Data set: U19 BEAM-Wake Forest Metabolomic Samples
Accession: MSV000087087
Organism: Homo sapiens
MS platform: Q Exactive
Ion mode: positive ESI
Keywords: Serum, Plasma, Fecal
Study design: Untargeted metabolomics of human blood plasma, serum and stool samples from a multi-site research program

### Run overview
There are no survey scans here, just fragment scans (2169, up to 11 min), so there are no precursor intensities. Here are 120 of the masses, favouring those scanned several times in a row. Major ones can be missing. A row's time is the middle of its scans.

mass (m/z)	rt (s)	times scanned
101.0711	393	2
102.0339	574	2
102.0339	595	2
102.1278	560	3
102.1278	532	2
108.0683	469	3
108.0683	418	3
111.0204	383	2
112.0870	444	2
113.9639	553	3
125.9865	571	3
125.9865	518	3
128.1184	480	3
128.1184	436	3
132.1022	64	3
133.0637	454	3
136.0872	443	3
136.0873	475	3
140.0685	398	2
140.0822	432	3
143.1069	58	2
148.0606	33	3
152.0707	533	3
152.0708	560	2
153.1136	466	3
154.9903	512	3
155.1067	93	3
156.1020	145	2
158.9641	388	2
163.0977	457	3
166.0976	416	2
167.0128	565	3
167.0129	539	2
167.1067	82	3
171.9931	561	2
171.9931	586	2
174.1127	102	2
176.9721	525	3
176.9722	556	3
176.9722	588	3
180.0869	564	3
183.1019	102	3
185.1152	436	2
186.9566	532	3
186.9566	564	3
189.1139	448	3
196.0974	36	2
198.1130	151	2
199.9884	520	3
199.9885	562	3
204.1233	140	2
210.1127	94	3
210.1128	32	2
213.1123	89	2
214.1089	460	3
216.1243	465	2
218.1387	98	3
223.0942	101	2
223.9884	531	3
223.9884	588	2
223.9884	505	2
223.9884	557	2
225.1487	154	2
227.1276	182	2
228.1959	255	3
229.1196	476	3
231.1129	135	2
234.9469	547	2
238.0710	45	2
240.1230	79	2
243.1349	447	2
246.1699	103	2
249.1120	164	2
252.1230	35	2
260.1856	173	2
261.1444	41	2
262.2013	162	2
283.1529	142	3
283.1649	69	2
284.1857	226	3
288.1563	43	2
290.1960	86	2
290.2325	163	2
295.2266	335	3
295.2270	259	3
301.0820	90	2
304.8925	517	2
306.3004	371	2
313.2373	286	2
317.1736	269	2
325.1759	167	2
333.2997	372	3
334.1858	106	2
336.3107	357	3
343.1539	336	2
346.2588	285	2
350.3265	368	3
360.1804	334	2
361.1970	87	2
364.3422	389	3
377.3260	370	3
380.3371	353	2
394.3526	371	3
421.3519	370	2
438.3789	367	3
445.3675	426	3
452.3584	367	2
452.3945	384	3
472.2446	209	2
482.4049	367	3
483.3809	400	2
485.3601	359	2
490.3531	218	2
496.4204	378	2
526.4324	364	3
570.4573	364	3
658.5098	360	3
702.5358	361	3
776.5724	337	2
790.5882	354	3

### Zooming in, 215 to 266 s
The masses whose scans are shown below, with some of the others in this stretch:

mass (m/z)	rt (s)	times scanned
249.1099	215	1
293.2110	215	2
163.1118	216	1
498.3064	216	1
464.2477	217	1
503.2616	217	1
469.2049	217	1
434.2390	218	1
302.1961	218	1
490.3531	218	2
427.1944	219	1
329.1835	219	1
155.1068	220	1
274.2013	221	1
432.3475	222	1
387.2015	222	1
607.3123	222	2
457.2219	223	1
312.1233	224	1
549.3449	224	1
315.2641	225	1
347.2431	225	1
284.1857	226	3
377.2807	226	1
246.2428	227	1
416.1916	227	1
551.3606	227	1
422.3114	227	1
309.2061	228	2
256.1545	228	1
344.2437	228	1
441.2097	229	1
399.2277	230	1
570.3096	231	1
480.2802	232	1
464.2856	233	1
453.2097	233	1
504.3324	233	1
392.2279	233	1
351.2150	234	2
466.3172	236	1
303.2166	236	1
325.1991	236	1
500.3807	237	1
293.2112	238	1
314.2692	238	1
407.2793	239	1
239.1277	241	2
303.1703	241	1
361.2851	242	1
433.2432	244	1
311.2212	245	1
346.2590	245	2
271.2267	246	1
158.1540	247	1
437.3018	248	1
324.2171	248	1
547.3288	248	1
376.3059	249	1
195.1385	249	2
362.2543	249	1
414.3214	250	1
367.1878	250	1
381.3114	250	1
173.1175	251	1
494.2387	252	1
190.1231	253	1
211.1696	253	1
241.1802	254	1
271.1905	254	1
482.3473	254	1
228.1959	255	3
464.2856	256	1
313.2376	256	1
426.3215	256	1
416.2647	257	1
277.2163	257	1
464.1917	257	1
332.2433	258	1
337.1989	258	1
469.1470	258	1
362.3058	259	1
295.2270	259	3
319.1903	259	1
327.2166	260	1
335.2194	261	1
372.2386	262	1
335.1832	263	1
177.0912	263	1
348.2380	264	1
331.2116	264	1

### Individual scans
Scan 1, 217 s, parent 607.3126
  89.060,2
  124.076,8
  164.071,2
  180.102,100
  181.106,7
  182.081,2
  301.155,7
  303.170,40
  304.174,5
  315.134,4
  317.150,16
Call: Ion formula probably C33H43N4O7+. Class: Tetrapyrroles and derivatives.
Fragment ions: 124.076 C7H10NO+; 180.102 C10H14NO2+; 301.155 C17H21N2O3+; 303.170 C17H23N2O3+; 315.134 C17H19N2O4+; 317.150 C17H21N2O4+

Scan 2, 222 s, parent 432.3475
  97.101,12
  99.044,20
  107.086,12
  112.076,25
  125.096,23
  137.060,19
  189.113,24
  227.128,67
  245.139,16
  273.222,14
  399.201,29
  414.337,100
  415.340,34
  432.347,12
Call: Likely formula C27H45NO3 ([M+H]+, ion C27H46NO3+). Class: Steroids and steroid derivatives.
Fragment ions: 97.101 C7H13+; 99.044 C5H7O2+; 107.086 C8H11+; 112.076 C6H10NO+; 125.096 C8H13O+; 137.060 C8H9O2+; 273.222 C19H29O+; 414.337 C27H44NO2+; 432.347 C27H46NO3+ (precursor)

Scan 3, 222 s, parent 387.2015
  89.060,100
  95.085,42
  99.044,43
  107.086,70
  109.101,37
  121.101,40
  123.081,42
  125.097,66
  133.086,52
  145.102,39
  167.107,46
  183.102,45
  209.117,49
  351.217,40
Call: Ion formula probably C19H31O8+.
Fragment ions: 89.060 C4H9O2+; 95.085 C7H11+; 99.044 C5H7O2+; 107.086 C8H11+; 109.101 C8H13+; 121.101 C9H13+; 123.081 C8H11O+; 125.097 C8H13O+; 133.086 C6H13O3+; 145.102 C11H13+; 167.107 C10H15O2+; 183.102 C10H15O3+; 209.117 C12H17O3+

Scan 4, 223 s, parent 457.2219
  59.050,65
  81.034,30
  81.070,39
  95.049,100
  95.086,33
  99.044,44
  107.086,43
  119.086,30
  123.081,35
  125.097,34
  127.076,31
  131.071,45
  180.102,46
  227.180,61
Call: Small ions: 131.071 C6H11O3+, 127.076 C7H11O2+, 125.097 C8H13O+, 123.081 C8H11O+, 119.086 C9H11+, 107.086 C8H11+, 99.044 C5H7O2+, 95.086 C7H11+, 95.049 C6H7O+, 81.070 C6H9+, 81.034 C5H5O+, 59.050 C3H7O+. No formula scored well. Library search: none.

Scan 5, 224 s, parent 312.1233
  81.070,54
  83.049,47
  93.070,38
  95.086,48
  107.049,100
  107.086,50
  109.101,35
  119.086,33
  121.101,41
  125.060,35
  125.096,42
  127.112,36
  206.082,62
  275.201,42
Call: Likely formula C18H17NO4 ([M+H]+, ion C18H18NO4+). A better scan would help confirm this.
Fragment ions: 81.070 C6H9+; 83.049 C5H7O+; 93.070 C7H9+; 95.086 C7H11+; 107.049 C7H7O+; 107.086 C8H11+; 109.101 C8H13+; 119.086 C9H11+; 121.101 C9H13+; 125.060 C7H9O2+; 125.096 C8H13O+; 206.082 C11H12NO3+

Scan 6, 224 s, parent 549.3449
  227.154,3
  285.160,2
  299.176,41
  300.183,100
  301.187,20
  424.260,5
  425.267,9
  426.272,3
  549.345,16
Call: Ion formula probably C32H45N4O4+. Class: Tetrapyrroles and derivatives. A better scan would help confirm this.
Fragment ions: 299.176 C18H23N2O2+; 300.183 C18H24N2O2+•; 424.260 C25H34N3O3+; 549.345 C32H45N4O4+ (precursor)

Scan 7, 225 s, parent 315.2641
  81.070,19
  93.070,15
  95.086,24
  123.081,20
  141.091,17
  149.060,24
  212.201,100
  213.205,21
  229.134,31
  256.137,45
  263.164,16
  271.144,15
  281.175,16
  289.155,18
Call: Tentatively 2-[3-(decanoylamino)propyl-dimethylazaniumyl]acetate, CCCCCCCCCC(=O)NCCC[N+](C)(C)CC(=O)[O-] (C17H34N2O3, [M+H]+). A better scan would help confirm this.
Ranked candidates for C17H34N2O3 [M+H]+: 2-[3-(decanoylamino)propyl-dimethylazaniumyl]acetate, CCCCCCCCCC(=O)NCCC[N+](C)(C)CC(=O)[O-] 64%; none of these 36%
Fragment ions: 81.070 C6H9+; 93.070 C7H9+; 95.086 C7H11+; 123.081 C8H11O+; 141.091 C8H13O2+; 149.060 C9H9O2+; 212.201 C13H26NO+

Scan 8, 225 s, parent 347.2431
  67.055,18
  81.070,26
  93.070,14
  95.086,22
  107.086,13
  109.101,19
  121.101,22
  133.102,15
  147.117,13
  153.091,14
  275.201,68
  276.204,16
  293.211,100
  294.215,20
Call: Likely formula C18H34O6 ([M+H]+, ion C18H35O6+). Class: Fatty Acyls.
Fragment ions: 67.055 C5H7+; 81.070 C6H9+; 93.070 C7H9+; 95.086 C7H11+; 107.086 C8H11+; 109.101 C8H13+; 121.101 C9H13+; 133.102 C10H13+; 147.117 C11H15+; 153.091 C9H13O2+; 275.201 C18H27O2+; 293.211 C18H29O3+

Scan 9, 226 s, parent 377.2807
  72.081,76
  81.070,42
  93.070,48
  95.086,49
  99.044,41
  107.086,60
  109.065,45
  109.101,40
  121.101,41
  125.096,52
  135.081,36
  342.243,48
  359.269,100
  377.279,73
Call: Ion formula probably C22H37N2O3+.
Fragment ions: 72.081 C4H10N+; 81.070 C6H9+; 93.070 C7H9+; 95.086 C7H11+; 99.044 C5H7O2+; 107.086 C8H11+; 109.065 C7H9O+; 109.101 C8H13+; 121.101 C9H13+; 125.096 C8H13O+; 135.081 C9H11O+; 342.243 C22H32NO2+; 359.269 C22H35N2O2+; 377.279 C22H37N2O3+ (precursor)

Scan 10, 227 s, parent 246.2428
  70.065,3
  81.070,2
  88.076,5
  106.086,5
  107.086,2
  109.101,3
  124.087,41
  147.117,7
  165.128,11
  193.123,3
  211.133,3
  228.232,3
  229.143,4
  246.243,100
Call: Likely formula C14H28O2 ([M+NH4]+, ion C14H32NO2+).

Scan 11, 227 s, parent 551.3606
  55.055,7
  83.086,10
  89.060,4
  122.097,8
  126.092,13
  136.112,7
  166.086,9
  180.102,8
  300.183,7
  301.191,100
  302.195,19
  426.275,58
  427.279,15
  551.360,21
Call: Ion formula probably C32H47N4O4+.
Fragment ions: 55.055 C4H7+; 83.086 C6H11+; 122.097 C8H12N+; 126.092 C7H12NO+; 136.112 C9H14N+; 166.086 C9H12NO2+; 180.102 C10H14NO2+; 301.191 C18H25N2O2+; 426.275 C25H36N3O3+; 551.360 C32H47N4O4+ (precursor)

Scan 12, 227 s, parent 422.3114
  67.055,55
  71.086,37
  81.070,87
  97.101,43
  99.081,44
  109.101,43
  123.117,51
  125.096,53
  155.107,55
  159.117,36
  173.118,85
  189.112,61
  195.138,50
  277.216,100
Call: Likely the lipid MG 18:1;O3 (C21H40O7, [M+NH4]+).
Fragment ions: 67.055 C5H7+; 71.086 C5H11+; 81.070 C6H9+; 97.101 C7H13+; 99.081 C6H11O+; 109.101 C8H13+; 123.117 C9H15+; 125.096 C8H13O+; 155.107 C9H15O2+; 159.117 C12H15+; 173.118 C9H17O3+; 189.112 C9H17O4+; 195.138 C12H19O2+; 277.216 C18H29O2+

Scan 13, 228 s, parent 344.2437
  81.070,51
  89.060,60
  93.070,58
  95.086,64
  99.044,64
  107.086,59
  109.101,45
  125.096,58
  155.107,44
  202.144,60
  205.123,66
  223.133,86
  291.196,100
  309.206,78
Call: Ion formula probably C18H34NO5+. A better scan would help confirm this.
Fragment ions: 81.070 C6H9+; 93.070 C7H9+; 95.086 C7H11+; 99.044 C5H7O2+; 107.086 C8H11+; 109.101 C8H13+; 125.096 C8H13O+; 155.107 C9H15O2+; 202.144 C10H20NO3+; 291.196 C18H27O3+; 309.206 C18H29O4+

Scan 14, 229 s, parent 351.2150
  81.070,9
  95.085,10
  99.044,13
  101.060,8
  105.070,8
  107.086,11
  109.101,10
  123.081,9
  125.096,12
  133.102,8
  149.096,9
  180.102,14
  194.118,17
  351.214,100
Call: Ion formula probably C18H32NaO5+. This ion alone may not settle the call.
Fragment ions: 81.070 C6H9+; 95.085 C7H11+; 99.044 C5H7O2+; 101.060 C5H9O2+; 105.070 C8H9+; 107.086 C8H11+; 109.101 C8H13+; 123.081 C8H11O+; 125.096 C8H13O+; 133.102 C10H13+; 149.096 C10H13O+; 351.214 C18H32NaO5+ (precursor)

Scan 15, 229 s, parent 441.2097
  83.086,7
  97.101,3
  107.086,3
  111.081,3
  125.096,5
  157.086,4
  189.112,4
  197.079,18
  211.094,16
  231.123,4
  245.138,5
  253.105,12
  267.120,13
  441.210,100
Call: Ion formula probably C20H34NaO9+.
Fragment ions: 83.086 C6H11+; 97.101 C7H13+; 107.086 C8H11+; 111.081 C7H11O+; 125.096 C8H13O+; 157.086 C8H13O3+; 189.112 C9H17O4+; 197.079 C8H14NaO4+; 211.094 C9H16NaO4+; 231.123 C11H19O5+; 245.138 C12H21O5+; 253.105 C11H18NaO5+; 267.120 C12H20NaO5+; 441.210 C20H34NaO9+ (precursor)

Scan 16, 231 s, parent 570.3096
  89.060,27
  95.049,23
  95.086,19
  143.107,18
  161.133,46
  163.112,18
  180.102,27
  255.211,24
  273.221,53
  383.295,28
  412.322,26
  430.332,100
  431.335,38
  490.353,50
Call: Ion formula probably C29H48NO8S+.
Fragment ions: 95.049 C6H7O+; 95.086 C7H11+; 143.107 C8H15O2+; 161.133 C12H17+; 163.112 C11H15O+; 180.102 C10H14NO2+; 255.211 C19H27+; 273.221 C19H29O+; 383.295 C26H39O2+; 412.322 C27H42NO2+; 430.332 C27H44NO3+; 490.353 C29H48NO5+

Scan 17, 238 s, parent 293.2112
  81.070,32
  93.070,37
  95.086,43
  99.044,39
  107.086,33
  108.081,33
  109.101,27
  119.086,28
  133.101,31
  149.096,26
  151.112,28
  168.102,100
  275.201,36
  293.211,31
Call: Ion formula C18H29O3+; adduct and structure open.
Fragment ions: 81.070 C6H9+; 93.070 C7H9+; 95.086 C7H11+; 99.044 C5H7O2+; 107.086 C8H11+; 109.101 C8H13+; 119.086 C9H11+; 133.101 C10H13+; 149.096 C10H13O+; 151.112 C10H15O+; 275.201 C18H27O2+; 293.211 C18H29O3+ (precursor)

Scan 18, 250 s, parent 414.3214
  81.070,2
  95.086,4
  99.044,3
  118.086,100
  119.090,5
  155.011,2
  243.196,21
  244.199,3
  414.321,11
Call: Ion formula probably C23H44NO5+. A better scan would help confirm this.
Fragment ions: 243.196 C14H27O3+; 414.321 C23H44NO5+ (precursor)

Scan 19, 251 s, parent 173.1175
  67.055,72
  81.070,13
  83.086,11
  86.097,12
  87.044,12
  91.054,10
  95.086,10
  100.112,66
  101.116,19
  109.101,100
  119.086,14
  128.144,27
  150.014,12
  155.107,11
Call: Mass differences fit H2O to 155.107, 3 H2O to 119.086, CH2O2 + H2O to 109.101. Small ions: 155.107 C9H15O2+, 109.101 C8H13+, 100.112 C6H14N+, 95.086 C7H11+, 87.044 C4H7O2+, 83.086 C6H11+, 81.070 C6H9+, 67.055 C5H7+. No formula scored well. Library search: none.

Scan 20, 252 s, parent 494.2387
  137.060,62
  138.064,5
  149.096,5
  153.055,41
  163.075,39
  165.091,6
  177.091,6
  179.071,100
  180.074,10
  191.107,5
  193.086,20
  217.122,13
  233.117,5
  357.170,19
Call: Tentatively COc1cc(CCC(CC(CCc2cc(O)c(O)c(OC)c2)OC(C)=O)OC(C)=O)ccc1O or a related isomer (C25H32O9, [M+NH4]+). Class: Diarylheptanoids.
Ranked candidates for C25H32O9 [M+NH4]+: COc1cc(CCC(CC(CCc2cc(O)c(O)c(OC)c2)OC(C)=O)OC(C)=O)ccc1O 39%; none of these 61%
Fragment ions: 137.060 C8H9O2+; 149.096 C10H13O+; 153.055 C8H9O3+; 163.075 C10H11O2+; 165.091 C10H13O2+; 177.091 C11H13O2+; 179.071 C10H11O3+; 191.107 C12H15O2+; 193.086 C11H13O3+; 217.122 C14H17O2+; 233.117 C14H17O3+; 357.170 C21H25O5+

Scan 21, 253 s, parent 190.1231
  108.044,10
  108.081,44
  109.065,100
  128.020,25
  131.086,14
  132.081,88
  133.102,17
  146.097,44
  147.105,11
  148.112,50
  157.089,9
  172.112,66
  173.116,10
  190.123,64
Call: Likely formula C12H15NO ([M+H]+, ion C12H16NO+).
Fragment ions: 108.044 C6H6NO+; 108.081 C7H10N+; 109.065 C7H9O+; 131.086 C10H11+; 132.081 C9H10N+; 133.102 C10H13+; 146.097 C10H12N+; 147.105 C10H13N+•; 148.112 C10H14N+; 172.112 C12H14N+; 190.123 C12H16NO+ (precursor)

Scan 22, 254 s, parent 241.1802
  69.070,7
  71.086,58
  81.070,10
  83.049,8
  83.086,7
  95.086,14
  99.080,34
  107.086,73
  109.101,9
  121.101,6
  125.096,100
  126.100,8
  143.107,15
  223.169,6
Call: Ion formula C14H25O3+; adduct and structure open.
Fragment ions: 69.070 C5H9+; 71.086 C5H11+; 81.070 C6H9+; 83.049 C5H7O+; 83.086 C6H11+; 95.086 C7H11+; 99.080 C6H11O+; 107.086 C8H11+; 109.101 C8H13+; 121.101 C9H13+; 125.096 C8H13O+; 143.107 C8H15O2+; 223.169 C14H23O2+

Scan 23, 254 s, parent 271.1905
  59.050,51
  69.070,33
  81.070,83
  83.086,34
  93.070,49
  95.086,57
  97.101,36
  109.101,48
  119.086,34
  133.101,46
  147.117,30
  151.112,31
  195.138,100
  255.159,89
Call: Likely formula C15H26O4 ([M+H]+, ion C15H27O4+).
Fragment ions: 59.050 C3H7O+; 69.070 C5H9+; 81.070 C6H9+; 83.086 C6H11+; 93.070 C7H9+; 95.086 C7H11+; 97.101 C7H13+; 109.101 C8H13+; 119.086 C9H11+; 133.101 C10H13+; 147.117 C11H15+; 151.112 C10H15O+; 195.138 C12H19O2+; 255.159 C14H23O4+

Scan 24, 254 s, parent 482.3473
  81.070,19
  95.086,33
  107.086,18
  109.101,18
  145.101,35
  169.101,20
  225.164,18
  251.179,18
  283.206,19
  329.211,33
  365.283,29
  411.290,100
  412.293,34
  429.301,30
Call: Likely formula C27H44O6 ([M+NH4]+, ion C27H48NO6+). Class: Steroids and steroid derivatives.
Fragment ions: 81.070 C6H9+; 95.086 C7H11+; 107.086 C8H11+; 109.101 C8H13+; 145.101 C11H13+; 169.101 C13H13+; 225.164 C17H21+; 251.179 C19H23+; 365.283 C26H37O+; 411.290 C27H39O3+; 429.301 C27H41O4+

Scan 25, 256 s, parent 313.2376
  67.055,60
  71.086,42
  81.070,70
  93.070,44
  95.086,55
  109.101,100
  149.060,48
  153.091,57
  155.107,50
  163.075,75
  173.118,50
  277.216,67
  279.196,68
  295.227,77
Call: Likely formula C18H32O4 ([M+H]+, ion C18H33O4+).
Fragment ions: 67.055 C5H7+; 71.086 C5H11+; 81.070 C6H9+; 93.070 C7H9+; 95.086 C7H11+; 109.101 C8H13+; 149.060 C9H9O2+; 153.091 C9H13O2+; 155.107 C9H15O2+; 163.075 C10H11O2+; 173.118 C9H17O3+; 277.216 C18H29O2+; 279.196 C17H27O3+; 295.227 C18H31O3+

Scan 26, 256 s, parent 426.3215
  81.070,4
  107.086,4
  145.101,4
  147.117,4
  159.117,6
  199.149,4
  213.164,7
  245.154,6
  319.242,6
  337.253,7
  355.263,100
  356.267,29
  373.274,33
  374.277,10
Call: [M+NH4]+ of cholic acid (C24H40O5); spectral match. CC(CCC(=O)O)C1CCC2C3C(O)CC4CC(O)CCC4(C)C3CC(O)C12C. Class: Steroids and steroid derivatives.
Fragment ions: 81.070 C6H9+; 107.086 C8H11+; 145.101 C11H13+; 147.117 C11H15+; 159.117 C12H15+; 199.149 C15H19+; 213.164 C16H21+; 337.253 C24H33O+; 355.263 C24H35O2+; 373.274 C24H37O3+

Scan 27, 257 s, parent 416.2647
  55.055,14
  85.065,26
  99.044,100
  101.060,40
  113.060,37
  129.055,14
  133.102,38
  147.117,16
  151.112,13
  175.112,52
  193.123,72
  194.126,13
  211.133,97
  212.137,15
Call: Likely formula C21H34O7 ([M+NH4]+, ion C21H38NO7+).
Fragment ions: 55.055 C4H7+; 85.065 C5H9O+; 99.044 C5H7O2+; 101.060 C5H9O2+; 113.060 C6H9O2+; 129.055 C6H9O3+; 133.102 C10H13+; 147.117 C11H15+; 151.112 C10H15O+; 175.112 C12H15O+; 193.123 C12H17O2+; 211.133 C12H19O3+

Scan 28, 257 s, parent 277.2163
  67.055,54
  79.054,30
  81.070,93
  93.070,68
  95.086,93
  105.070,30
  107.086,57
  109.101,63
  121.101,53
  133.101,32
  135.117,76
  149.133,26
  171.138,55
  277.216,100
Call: Comes out with scan 25, and the two masses fit one molecule, C18H32O4, as [M+H]+ there and [M+H-2H2O]+ here. That would make the ion C18H29O2+.
Fragment ions: 67.055 C5H7+; 79.054 C6H7+; 81.070 C6H9+; 93.070 C7H9+; 95.086 C7H11+; 105.070 C8H9+; 107.086 C8H11+; 109.101 C8H13+; 121.101 C9H13+; 133.101 C10H13+; 135.117 C10H15+; 149.133 C11H17+; 171.138 C10H19O2+; 277.216 C18H29O2+ (precursor)

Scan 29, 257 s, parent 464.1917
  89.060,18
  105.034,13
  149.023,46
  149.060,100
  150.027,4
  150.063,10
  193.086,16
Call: Likely formula C23H26O9 ([M+NH4]+, ion C23H30NO9+). Class: Benzene and substituted derivatives.
Ranked candidates for C23H26O9 [M+NH4]+: O=C(OCCOCCOC(=O)c1ccccc1C(=O)OCCOCCO)c1ccccc1 (in silico) 23%; none of these 77%
Fragment ions: 89.060 C4H9O2+; 105.034 C7H5O+; 149.023 C8H5O3+; 149.060 C9H9O2+; 193.086 C11H13O3+

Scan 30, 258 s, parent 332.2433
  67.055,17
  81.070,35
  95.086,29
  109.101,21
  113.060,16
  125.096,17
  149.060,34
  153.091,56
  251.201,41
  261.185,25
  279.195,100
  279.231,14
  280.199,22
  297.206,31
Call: Tentatively 5-oxoheptadecanedioic acid, O=C(O)CCCCCCCCCCCC(=O)CCCC(=O)O or a related isomer (C17H30O5, [M+NH4]+). Class: Fatty Acyls.
Fragment ions: 67.055 C5H7+; 81.070 C6H9+; 95.086 C7H11+; 109.101 C8H13+; 113.060 C6H9O2+; 125.096 C8H13O+; 149.060 C9H9O2+; 153.091 C9H13O2+; 251.201 C16H27O2+; 261.185 C17H25O2+; 279.195 C17H27O3+; 297.206 C17H29O4+

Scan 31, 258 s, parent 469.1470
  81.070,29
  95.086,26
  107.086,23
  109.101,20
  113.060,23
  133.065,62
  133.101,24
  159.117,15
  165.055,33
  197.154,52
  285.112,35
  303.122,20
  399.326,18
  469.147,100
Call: Comes out with scan 29, and together they fit one molecule, C23H26O9, as [M+NH4]+ there and [M+Na]+ here. So this ion is probably C23H26NaO9+.
Fragment ions: 81.070 C6H9+; 95.086 C7H11+; 107.086 C8H11+; 109.101 C8H13+; 113.060 C6H9O2+; 133.065 C9H9O+; 133.101 C10H13+; 159.117 C12H15+; 165.055 C9H9O3+; 197.154 C12H21O2+; 285.112 C17H17O4+; 303.122 C17H19O5+; 469.147 C23H26NaO9+ (precursor)

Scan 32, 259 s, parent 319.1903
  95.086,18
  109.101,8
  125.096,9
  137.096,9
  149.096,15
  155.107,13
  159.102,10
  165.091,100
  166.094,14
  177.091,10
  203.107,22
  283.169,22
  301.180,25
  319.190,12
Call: Ion formula C19H27O4+; adduct and structure open.
Fragment ions: 95.086 C7H11+; 109.101 C8H13+; 125.096 C8H13O+; 137.096 C9H13O+; 149.096 C10H13O+; 155.107 C9H15O2+; 159.102 C8H15O3+; 165.091 C10H13O2+; 177.091 C11H13O2+; 203.107 C13H15O2+; 283.169 C19H23O2+; 301.180 C19H25O3+; 319.190 C19H27O4+ (precursor)

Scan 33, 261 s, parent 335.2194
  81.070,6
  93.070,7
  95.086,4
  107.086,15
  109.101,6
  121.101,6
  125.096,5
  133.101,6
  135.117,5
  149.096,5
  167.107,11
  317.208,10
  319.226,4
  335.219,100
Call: Ion formula C18H32NaO4+; adduct and structure open. This ion alone may not settle the call.
Fragment ions: 81.070 C6H9+; 93.070 C7H9+; 95.086 C7H11+; 107.086 C8H11+; 109.101 C8H13+; 121.101 C9H13+; 125.096 C8H13O+; 133.101 C10H13+; 135.117 C10H15+; 149.096 C10H13O+; 167.107 C10H15O2+; 317.208 C18H30NaO3+; 335.219 C18H32NaO4+ (precursor)

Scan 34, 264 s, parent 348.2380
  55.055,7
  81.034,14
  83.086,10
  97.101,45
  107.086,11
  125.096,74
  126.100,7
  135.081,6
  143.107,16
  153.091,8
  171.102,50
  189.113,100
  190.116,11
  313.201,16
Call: Likely formula C17H30O6 ([M+NH4]+, ion C17H34NO6+). Class: Fatty Acyls.
Fragment ions: 55.055 C4H7+; 81.034 C5H5O+; 83.086 C6H11+; 97.101 C7H13+; 107.086 C8H11+; 125.096 C8H13O+; 135.081 C9H11O+; 143.107 C8H15O2+; 153.091 C9H13O2+; 171.102 C9H15O3+; 189.113 C9H17O4+; 313.201 C17H29O5+

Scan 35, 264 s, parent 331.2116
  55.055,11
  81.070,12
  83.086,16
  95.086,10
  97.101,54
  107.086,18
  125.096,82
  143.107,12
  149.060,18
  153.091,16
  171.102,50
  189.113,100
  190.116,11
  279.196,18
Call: Elutes with scan 34, and the two masses fit one molecule, C17H30O6, as [M+NH4]+ there and [M+H]+ here. So this ion is probably C17H31O6+.
Ranked candidates for C17H30O6 [M+H]+: O=C(O)CCCCCCCOC(=O)CCCCCCCC(=O)O (in silico) 10%; none of these 90%
Fragment ions: 55.055 C4H7+; 81.070 C6H9+; 83.086 C6H11+; 95.086 C7H11+; 97.101 C7H13+; 107.086 C8H11+; 125.096 C8H13O+; 143.107 C8H15O2+; 149.060 C9H9O2+; 153.091 C9H13O2+; 171.102 C9H15O3+; 189.113 C9H17O4+

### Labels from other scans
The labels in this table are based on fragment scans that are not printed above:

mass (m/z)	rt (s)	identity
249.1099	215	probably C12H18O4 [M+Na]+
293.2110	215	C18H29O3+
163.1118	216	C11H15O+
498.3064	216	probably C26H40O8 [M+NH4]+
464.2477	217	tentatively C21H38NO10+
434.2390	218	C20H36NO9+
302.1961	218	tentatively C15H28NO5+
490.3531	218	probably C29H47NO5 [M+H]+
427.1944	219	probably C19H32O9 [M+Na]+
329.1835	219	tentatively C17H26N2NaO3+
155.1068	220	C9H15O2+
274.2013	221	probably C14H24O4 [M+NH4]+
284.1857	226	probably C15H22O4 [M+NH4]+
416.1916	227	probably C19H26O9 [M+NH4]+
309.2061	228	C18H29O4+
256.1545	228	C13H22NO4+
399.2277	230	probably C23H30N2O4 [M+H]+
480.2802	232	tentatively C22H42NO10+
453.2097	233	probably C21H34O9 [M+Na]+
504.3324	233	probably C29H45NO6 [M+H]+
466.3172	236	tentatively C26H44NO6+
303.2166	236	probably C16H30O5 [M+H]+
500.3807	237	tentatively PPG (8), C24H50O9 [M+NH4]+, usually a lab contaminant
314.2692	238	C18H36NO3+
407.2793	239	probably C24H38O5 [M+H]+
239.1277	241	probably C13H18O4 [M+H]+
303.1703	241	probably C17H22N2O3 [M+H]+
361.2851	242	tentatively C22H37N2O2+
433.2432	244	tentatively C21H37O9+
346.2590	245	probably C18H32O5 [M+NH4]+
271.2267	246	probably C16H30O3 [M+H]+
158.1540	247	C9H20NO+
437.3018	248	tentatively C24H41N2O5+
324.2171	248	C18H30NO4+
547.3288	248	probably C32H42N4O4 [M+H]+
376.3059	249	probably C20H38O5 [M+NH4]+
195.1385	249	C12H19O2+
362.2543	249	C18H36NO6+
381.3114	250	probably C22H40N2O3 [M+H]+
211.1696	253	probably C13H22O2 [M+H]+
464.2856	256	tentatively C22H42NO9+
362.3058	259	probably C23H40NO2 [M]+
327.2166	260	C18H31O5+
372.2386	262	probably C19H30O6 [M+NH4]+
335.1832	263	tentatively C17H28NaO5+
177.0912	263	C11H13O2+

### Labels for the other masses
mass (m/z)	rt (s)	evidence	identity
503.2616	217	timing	probably [M+Na]+ of the molecule that gives 498.3064 (C26H40O8)
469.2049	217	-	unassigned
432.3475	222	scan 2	probably C27H45NO3 [M+H]+
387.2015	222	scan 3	tentatively C19H31O8+
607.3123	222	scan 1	tentatively C33H43N4O7+
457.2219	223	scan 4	unassigned
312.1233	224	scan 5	probably C18H17NO4 [M+H]+
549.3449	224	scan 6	tentatively C32H45N4O4+
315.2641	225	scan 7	tentatively 2-[3-(decanoylamino)propyl-dimethylazaniumyl]acetate, C17H34N2O3 [M+H]+, usually a lab contaminant
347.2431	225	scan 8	probably C18H34O6 [M+H]+
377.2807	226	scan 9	tentatively C22H37N2O3+
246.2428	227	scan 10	probably C14H28O2 [M+NH4]+
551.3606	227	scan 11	tentatively C32H47N4O4+
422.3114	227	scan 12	likely MG 18:1;O3, C21H40O7 [M+NH4]+
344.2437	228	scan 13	tentatively C18H34NO5+
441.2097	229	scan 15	tentatively C20H34NaO9+
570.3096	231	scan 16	tentatively C29H48NO8S+
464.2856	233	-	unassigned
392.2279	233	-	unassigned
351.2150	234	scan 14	tentatively C18H32NaO5+
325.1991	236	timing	probably [M+Na]+ of the molecule that gives 303.2166 (C16H30O5)
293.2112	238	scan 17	C18H29O3+
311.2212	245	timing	probably [M+H-H2O]+ of the molecule that gives 346.2590 (C18H32O5)
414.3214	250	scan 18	tentatively C23H44NO5+
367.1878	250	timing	probably [M+K]+ of the molecule that gives 346.2590 (C18H32O5)
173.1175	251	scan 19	unassigned
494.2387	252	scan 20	tentatively COc1cc(CCC(CC(CCc2cc(O)c(O)c(OC)c2)OC(C)=O)OC(C)=O)ccc1O or an isomer, C25H32O9 [M+NH4]+
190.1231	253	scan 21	probably C12H15NO [M+H]+
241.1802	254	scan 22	C14H25O3+
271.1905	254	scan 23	probably C15H26O4 [M+H]+
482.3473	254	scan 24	probably C27H44O6 [M+NH4]+
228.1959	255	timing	probably [M+NH4]+ of the molecule that gives 211.1696 (C13H22O2)
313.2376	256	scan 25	probably C18H32O4 [M+H]+
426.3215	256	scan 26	putatively cholic acid, C24H40O5 [M+NH4]+
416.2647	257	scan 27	probably C21H34O7 [M+NH4]+
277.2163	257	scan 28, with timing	probably [M+H-2H2O]+ of the molecule that gives 313.2376 (C18H32O4)
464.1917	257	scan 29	probably C23H26O9 [M+NH4]+
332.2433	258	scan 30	tentatively 5-oxoheptadecanedioic acid or an isomer, C17H30O5 [M+NH4]+
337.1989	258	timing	probably [M+Na]+ of the molecule that gives 332.2433 (tentatively 5-oxoheptadecanedioic acid or an isomer)
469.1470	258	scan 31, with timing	probably [M+Na]+ of the molecule that gives 464.1917 (C23H26O9)
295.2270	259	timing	probably [M+H-H2O]+ of the molecule that gives 313.2376 (C18H32O4)
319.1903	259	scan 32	C19H27O4+
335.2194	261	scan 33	probably C18H32NaO4+
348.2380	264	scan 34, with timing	probably [M+NH4]+ of the molecule that gives 331.2116 (C17H30O6)
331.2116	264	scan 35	probably C17H30O6 [M+H]+

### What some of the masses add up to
- At 216 s, 2 masses probably come from one molecule, C26H40O8: 498.3064 [M+NH4]+ and 503.2616 [M+Na]+.
- At 236 s, 2 masses probably come from one molecule, C16H30O5: 303.2166 [M+H]+ and 325.1991 [M+Na]+.
- At 245 s, 3 masses probably come from one molecule, C18H32O5: 346.2590 [M+NH4]+, 367.1878 [M+K]+ and 311.2212 [M+H-H2O]+.
- At 253 s, 2 masses probably come from one molecule, C13H22O2: 211.1696 [M+H]+ and 228.1959 [M+NH4]+.
- At 256 s, 3 masses probably come from one molecule, C18H32O4: 313.2376 [M+H]+, 295.2270 [M+H-H2O]+ and 277.2163 [M+H-2H2O]+.
- At 257 s, 2 masses probably come from one molecule, C23H26O9: 464.1917 [M+NH4]+ and 469.1470 [M+Na]+.
- At 258 s, 2 masses probably come from one molecule, tentatively 5-oxoheptadecanedioic acid or an isomer (C17H30O5): 332.2433 [M+NH4]+ and 337.1989 [M+Na]+.
- At 264 s, 2 masses probably come from one molecule, C17H30O6: 331.2116 [M+H]+ and 348.2380 [M+NH4]+.